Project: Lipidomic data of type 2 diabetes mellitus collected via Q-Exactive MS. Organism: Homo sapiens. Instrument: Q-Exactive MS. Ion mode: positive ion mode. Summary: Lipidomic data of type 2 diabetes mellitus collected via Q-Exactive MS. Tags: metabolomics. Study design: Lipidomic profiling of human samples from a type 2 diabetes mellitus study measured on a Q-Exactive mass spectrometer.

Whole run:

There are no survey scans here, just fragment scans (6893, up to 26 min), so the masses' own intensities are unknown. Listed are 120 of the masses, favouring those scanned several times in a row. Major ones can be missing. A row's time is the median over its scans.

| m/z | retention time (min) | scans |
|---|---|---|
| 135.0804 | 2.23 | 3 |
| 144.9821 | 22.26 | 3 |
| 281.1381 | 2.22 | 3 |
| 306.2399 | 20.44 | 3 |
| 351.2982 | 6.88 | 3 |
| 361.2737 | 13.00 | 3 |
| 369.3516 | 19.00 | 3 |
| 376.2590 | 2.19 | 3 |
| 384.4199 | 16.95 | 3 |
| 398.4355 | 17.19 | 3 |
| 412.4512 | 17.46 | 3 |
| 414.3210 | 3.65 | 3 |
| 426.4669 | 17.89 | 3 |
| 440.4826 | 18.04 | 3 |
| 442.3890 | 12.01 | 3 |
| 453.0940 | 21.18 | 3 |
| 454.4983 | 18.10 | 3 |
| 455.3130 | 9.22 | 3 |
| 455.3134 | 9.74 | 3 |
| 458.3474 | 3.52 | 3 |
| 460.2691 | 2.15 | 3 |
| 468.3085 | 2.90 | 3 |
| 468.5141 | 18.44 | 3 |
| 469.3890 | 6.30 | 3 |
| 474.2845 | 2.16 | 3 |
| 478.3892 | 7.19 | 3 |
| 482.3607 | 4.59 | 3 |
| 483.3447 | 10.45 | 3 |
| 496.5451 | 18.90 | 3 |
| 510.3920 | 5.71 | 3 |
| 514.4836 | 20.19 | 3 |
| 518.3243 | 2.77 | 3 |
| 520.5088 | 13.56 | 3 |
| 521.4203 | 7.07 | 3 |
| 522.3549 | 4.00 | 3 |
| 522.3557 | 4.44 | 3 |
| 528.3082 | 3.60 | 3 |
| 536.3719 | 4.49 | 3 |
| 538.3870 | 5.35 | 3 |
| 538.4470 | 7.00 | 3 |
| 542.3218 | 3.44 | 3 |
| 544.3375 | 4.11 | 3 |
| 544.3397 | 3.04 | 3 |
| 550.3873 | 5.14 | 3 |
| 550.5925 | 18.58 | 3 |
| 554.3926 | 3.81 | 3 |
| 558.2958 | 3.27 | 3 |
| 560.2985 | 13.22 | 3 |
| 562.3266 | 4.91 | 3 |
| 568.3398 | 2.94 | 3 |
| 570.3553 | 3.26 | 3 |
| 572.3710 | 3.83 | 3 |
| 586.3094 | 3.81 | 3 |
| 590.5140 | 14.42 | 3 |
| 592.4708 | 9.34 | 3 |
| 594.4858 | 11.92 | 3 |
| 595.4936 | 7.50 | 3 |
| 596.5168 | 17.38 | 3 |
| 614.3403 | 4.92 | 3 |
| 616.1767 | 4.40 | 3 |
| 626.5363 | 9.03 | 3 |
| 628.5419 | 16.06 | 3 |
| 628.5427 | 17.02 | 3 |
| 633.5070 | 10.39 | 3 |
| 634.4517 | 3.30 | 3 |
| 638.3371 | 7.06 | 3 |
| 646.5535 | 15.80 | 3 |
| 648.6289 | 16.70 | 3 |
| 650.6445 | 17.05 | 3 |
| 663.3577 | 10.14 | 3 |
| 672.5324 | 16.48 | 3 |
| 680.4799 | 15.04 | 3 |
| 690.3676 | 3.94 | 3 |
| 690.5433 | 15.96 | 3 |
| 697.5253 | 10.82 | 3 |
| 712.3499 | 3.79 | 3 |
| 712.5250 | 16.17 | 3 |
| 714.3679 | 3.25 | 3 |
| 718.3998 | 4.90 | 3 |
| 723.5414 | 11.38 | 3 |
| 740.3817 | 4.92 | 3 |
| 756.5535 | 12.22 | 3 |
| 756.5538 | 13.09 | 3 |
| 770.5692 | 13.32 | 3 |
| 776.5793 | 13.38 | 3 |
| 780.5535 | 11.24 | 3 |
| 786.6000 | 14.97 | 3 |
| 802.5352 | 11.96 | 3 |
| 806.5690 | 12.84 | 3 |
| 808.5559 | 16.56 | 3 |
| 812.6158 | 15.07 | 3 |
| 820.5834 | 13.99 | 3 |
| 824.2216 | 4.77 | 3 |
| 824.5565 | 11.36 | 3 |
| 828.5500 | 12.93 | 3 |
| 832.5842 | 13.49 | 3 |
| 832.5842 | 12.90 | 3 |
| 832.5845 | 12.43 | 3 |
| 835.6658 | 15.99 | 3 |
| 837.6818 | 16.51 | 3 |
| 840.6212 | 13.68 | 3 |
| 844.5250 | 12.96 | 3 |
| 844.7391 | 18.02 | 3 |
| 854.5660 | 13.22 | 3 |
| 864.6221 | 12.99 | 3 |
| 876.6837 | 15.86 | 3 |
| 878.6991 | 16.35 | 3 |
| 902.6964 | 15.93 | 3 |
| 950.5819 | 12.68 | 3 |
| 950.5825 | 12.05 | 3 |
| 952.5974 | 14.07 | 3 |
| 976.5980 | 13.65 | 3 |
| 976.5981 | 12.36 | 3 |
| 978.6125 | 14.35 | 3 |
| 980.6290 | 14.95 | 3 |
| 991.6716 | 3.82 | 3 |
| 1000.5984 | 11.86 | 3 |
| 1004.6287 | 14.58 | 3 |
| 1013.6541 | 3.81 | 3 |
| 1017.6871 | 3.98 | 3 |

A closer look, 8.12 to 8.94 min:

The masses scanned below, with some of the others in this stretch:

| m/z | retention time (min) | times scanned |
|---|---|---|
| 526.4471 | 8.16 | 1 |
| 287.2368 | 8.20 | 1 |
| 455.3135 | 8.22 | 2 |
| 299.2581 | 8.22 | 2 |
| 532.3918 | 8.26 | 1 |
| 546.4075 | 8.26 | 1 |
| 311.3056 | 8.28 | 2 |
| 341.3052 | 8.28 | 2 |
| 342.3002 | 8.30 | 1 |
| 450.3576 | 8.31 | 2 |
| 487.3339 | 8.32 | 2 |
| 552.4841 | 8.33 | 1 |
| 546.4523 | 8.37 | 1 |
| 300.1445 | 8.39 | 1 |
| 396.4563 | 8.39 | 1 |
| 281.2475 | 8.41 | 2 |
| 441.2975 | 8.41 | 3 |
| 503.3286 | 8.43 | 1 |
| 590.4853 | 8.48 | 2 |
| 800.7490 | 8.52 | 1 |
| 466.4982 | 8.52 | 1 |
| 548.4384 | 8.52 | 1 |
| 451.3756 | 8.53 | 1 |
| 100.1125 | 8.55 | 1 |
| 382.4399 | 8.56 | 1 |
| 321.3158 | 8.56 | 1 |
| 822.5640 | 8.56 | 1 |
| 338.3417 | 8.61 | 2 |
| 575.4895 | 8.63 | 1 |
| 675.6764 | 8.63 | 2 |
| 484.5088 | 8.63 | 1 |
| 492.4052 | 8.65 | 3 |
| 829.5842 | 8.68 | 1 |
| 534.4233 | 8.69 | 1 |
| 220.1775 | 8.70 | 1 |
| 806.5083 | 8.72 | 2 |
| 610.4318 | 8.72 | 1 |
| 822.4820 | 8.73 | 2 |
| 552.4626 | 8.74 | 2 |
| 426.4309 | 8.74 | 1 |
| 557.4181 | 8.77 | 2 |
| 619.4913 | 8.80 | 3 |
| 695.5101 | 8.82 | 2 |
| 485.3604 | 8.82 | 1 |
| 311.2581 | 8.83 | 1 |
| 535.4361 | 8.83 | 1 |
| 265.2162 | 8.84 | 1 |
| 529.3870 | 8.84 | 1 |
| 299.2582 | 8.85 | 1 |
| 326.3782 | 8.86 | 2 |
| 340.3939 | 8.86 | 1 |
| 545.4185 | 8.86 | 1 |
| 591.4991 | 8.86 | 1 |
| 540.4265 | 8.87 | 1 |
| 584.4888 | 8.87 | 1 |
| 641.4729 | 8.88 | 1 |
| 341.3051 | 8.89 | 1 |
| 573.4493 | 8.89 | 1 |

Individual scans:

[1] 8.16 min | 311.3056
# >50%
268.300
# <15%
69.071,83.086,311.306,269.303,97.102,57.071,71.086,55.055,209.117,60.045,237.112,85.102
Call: Fragments: 97.102 C7H13+, 83.086 C6H11+, 69.071 C5H9+. The ion is C19H39N2O+.

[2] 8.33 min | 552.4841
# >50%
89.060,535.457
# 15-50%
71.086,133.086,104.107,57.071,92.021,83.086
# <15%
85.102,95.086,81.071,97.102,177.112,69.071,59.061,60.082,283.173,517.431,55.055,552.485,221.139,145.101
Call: The ion is C30H66NO7+.

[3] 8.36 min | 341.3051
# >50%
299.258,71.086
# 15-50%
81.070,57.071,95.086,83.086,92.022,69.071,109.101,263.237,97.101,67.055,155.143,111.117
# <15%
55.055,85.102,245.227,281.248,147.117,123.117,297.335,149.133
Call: C21H41O3+; most likely C21H40O3 as [M+H]+. No structure assigned.

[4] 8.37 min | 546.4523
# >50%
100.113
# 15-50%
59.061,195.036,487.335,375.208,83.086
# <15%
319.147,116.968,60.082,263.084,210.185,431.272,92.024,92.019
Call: Ranked ion formulas (unconfirmed): C34H60NO4+ 0.45. Low-mass fragments fit 100.113 C6H14N+, 83.086 C6H11+, 60.082 C3H10N+.

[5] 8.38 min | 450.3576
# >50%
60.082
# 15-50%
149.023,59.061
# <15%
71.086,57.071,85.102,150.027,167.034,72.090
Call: Ion formula probably C27H48NO4+. Another ion of the same compound would help confirm this.

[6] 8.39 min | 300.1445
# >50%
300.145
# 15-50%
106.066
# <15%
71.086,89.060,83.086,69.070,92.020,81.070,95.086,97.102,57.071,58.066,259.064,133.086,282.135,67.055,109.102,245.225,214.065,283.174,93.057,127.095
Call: Ion formula probably C14H22NO6+. A better scan would help confirm this.

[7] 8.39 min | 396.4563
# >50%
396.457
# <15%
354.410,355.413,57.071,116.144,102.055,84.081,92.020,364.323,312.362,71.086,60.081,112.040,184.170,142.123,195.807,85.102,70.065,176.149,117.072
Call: Assigned product ions: 354.410 C24H52N+, 116.144 C7H18N+, 57.071 C4H9+. C27H58N+; most likely C27H57N as [M+H]+. No structure assigned.
Chance of each structure for C27H58N [M]+:
CCCCCCCCCCCCCCCCCCCC[N+](C)(C(C)C)C(C)C (in silico) (10%)
none of these (90%)

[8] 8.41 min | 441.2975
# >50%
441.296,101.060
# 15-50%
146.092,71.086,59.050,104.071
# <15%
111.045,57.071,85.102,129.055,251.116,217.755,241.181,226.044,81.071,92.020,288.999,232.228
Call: Likely Diisononyl phthalate, CC(C)CCCCCCOC(=O)c1ccccc1C(=O)OCCCCCCC(C)C or a close isomer (C26H42O4, [M+Na]+). Another ion of the same compound would help confirm this.

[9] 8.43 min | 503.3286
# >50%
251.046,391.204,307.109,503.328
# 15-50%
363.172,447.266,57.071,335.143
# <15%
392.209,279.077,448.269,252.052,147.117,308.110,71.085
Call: The ion is C30H48O4P+.

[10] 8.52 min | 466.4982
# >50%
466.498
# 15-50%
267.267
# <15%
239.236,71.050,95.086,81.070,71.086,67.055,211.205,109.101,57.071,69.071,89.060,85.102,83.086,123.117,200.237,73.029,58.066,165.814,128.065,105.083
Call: C31H64NO+; most likely C31H64NO as [M]+. No structure assigned.
Chance of each structure for C31H64NO [M]+:
CCCCCCCCCCCCCC(=O)CCCC[N+](C)(C)CCCCCCCCCCC (in silico) (17%)
none of these (83%)

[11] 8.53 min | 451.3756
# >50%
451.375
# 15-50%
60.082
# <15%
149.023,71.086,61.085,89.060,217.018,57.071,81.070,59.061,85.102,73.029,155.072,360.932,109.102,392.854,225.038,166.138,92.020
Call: Low-mass fragments fit 89.060 C4H9O2+, 71.086 C5H11+.

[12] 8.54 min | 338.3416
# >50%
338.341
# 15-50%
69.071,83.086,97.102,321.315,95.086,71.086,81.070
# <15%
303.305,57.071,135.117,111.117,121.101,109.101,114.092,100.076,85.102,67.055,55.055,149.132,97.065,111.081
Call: Fragment formulas: 97.102 C7H13+, 83.086 C6H11+, 69.071 C5H9+. The ion is C22H44NO+. May be an in-source fragment.

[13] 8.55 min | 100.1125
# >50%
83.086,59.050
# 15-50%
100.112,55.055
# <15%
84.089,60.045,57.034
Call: The ion is C6H14N+.

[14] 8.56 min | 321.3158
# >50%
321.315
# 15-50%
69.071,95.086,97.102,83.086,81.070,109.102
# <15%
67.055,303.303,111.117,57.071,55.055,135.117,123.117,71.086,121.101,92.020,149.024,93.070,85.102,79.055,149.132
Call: The ion is C22H41O+. May be an in-source fragment.

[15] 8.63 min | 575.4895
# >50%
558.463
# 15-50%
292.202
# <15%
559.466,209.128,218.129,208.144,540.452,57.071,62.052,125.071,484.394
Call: The ion is C34H63N4O3+.

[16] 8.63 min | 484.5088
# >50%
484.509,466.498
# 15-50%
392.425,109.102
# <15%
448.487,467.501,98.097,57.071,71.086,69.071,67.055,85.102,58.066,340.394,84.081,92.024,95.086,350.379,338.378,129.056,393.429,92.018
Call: Fragments: 466.498 C31H64NO+, 109.102 C8H13+, 98.097 C6H12N+. C31H66NO2+; most likely C31H65NO2 as [M+H]+. No structure assigned.

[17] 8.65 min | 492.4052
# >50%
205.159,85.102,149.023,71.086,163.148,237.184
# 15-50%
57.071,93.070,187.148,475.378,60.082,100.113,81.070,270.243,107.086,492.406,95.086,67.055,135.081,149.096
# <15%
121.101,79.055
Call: The ion is C30H54NO4+.

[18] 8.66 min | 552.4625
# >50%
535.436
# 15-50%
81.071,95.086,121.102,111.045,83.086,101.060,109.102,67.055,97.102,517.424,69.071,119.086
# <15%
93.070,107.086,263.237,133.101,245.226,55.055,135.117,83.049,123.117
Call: Ion formula probably C33H62NO5+.

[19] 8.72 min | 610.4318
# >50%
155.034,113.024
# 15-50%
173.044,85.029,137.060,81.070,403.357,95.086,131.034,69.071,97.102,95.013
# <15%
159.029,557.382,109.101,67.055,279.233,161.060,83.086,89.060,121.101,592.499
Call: Assigned product ions: 173.044 C7H9O5+, 155.034 C7H7O4+, 137.060 C8H9O2+, 113.024 C5H5O3+, 85.029 C4H5O2+, 81.070 C6H9+. C34H60NO8+; most likely C34H56O8 as [M+NH4]+. No structure assigned.

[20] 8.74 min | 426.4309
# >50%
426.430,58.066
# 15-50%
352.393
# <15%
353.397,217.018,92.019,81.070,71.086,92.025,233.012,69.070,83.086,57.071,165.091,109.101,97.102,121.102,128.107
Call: Assigned product ions: 81.070 C6H9+, 58.066 C3H8N+. Ion formula probably C27H56NO2+.

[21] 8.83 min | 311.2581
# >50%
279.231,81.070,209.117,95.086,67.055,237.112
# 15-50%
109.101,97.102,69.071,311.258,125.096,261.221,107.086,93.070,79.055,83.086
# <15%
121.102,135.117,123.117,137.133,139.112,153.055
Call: The ion is C19H35O3+.

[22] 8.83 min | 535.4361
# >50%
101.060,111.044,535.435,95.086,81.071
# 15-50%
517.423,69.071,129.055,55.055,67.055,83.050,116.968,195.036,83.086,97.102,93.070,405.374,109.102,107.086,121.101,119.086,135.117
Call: Formula only (level 4): ion C33H59O5+; adduct uncertain.

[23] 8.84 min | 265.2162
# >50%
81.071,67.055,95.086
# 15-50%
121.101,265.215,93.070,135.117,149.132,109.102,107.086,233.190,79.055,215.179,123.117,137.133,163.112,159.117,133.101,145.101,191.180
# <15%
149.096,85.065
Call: The ion is C17H29O2+.

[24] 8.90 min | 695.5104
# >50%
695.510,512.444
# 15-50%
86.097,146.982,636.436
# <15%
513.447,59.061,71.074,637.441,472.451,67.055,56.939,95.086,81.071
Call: Assigned ions: 636.436 C34H64NNaO6P+, 512.444 C32H59NNaO2+, 146.982 C2H5NaO4P+, 86.097 C5H12N+. C37H73N2NaO6P+; most likely C37H73N2O6P as [M+Na]+. No structure assigned.

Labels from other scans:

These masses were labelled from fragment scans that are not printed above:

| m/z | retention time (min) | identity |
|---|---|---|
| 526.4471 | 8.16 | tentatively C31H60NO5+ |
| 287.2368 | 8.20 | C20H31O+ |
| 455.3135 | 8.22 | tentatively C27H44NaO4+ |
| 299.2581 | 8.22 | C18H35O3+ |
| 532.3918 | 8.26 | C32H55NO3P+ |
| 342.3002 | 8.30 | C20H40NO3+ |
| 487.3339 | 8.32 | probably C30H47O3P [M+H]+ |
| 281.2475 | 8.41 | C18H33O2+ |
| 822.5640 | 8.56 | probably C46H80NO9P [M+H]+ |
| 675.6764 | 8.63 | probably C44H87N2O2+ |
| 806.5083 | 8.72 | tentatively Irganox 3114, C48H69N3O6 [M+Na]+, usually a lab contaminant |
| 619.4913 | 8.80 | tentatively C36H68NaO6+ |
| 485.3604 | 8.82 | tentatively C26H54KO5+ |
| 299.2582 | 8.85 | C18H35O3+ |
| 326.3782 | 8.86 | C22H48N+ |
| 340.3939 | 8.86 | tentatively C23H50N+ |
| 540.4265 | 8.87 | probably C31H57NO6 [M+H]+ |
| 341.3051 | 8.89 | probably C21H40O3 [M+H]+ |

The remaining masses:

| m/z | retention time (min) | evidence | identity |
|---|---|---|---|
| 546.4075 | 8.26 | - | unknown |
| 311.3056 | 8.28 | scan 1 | probably C19H39N2O+ |
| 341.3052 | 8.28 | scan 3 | probably C21H40O3 [M+H]+ |
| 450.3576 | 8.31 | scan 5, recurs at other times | tentatively C27H48NO4+ (perhaps background, or a peak's tail) |
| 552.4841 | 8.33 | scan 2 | C30H66NO7+ |
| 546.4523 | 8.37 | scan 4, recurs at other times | unknown (perhaps background, or a peak's tail) |
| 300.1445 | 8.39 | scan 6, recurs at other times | tentatively C14H22NO6+ (perhaps background, or a peak's tail) |
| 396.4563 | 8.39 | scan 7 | probably C27H57N [M+H]+ |
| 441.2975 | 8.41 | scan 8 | likely Diisononyl phthalate or an isomer, C26H42O4 [M+Na]+, usually a lab contaminant |
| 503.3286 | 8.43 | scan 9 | C30H48O4P+ |
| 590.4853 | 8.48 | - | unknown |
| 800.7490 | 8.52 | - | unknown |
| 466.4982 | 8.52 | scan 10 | probably C31H64NO [M]+ |
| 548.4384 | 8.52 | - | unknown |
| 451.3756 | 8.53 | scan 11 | unknown |
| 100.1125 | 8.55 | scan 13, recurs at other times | C6H14N+ (perhaps background, or a peak's tail) |
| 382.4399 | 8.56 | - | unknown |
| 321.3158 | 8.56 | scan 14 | C22H41O+ |
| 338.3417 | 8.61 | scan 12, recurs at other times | C22H44NO+ (perhaps background, or a peak's tail) |
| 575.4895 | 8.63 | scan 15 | C34H63N4O3+ |
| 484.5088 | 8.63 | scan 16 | probably C31H65NO2 [M+H]+ |
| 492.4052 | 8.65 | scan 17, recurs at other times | C30H54NO4+ (perhaps background, or a peak's tail) |
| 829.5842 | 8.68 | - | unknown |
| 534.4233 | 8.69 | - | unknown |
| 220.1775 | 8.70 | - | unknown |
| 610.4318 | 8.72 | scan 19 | probably C34H56O8 [M+NH4]+ |
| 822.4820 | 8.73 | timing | probably [M+K]+ of the molecule that gives 806.5083 (tentatively Irganox 3114), usually a lab contaminant |
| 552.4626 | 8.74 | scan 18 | tentatively C33H62NO5+ |
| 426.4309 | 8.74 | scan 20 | tentatively C27H56NO2+ |
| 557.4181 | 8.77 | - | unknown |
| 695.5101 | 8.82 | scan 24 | probably C37H73N2O6P [M+Na]+ |
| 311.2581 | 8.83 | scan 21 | C19H35O3+ |
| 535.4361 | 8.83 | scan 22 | C33H59O5+ |
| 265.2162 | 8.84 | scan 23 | C17H29O2+ |
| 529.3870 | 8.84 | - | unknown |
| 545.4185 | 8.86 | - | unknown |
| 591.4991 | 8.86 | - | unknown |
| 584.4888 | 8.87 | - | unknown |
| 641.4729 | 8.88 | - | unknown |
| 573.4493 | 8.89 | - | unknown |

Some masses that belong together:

- At 8.72 min, 2 masses probably come from one molecule, tentatively Irganox 3114 (C48H69N3O6), usually a lab contaminant: 806.5083 [M+Na]+ and 822.4820 [M+K]+.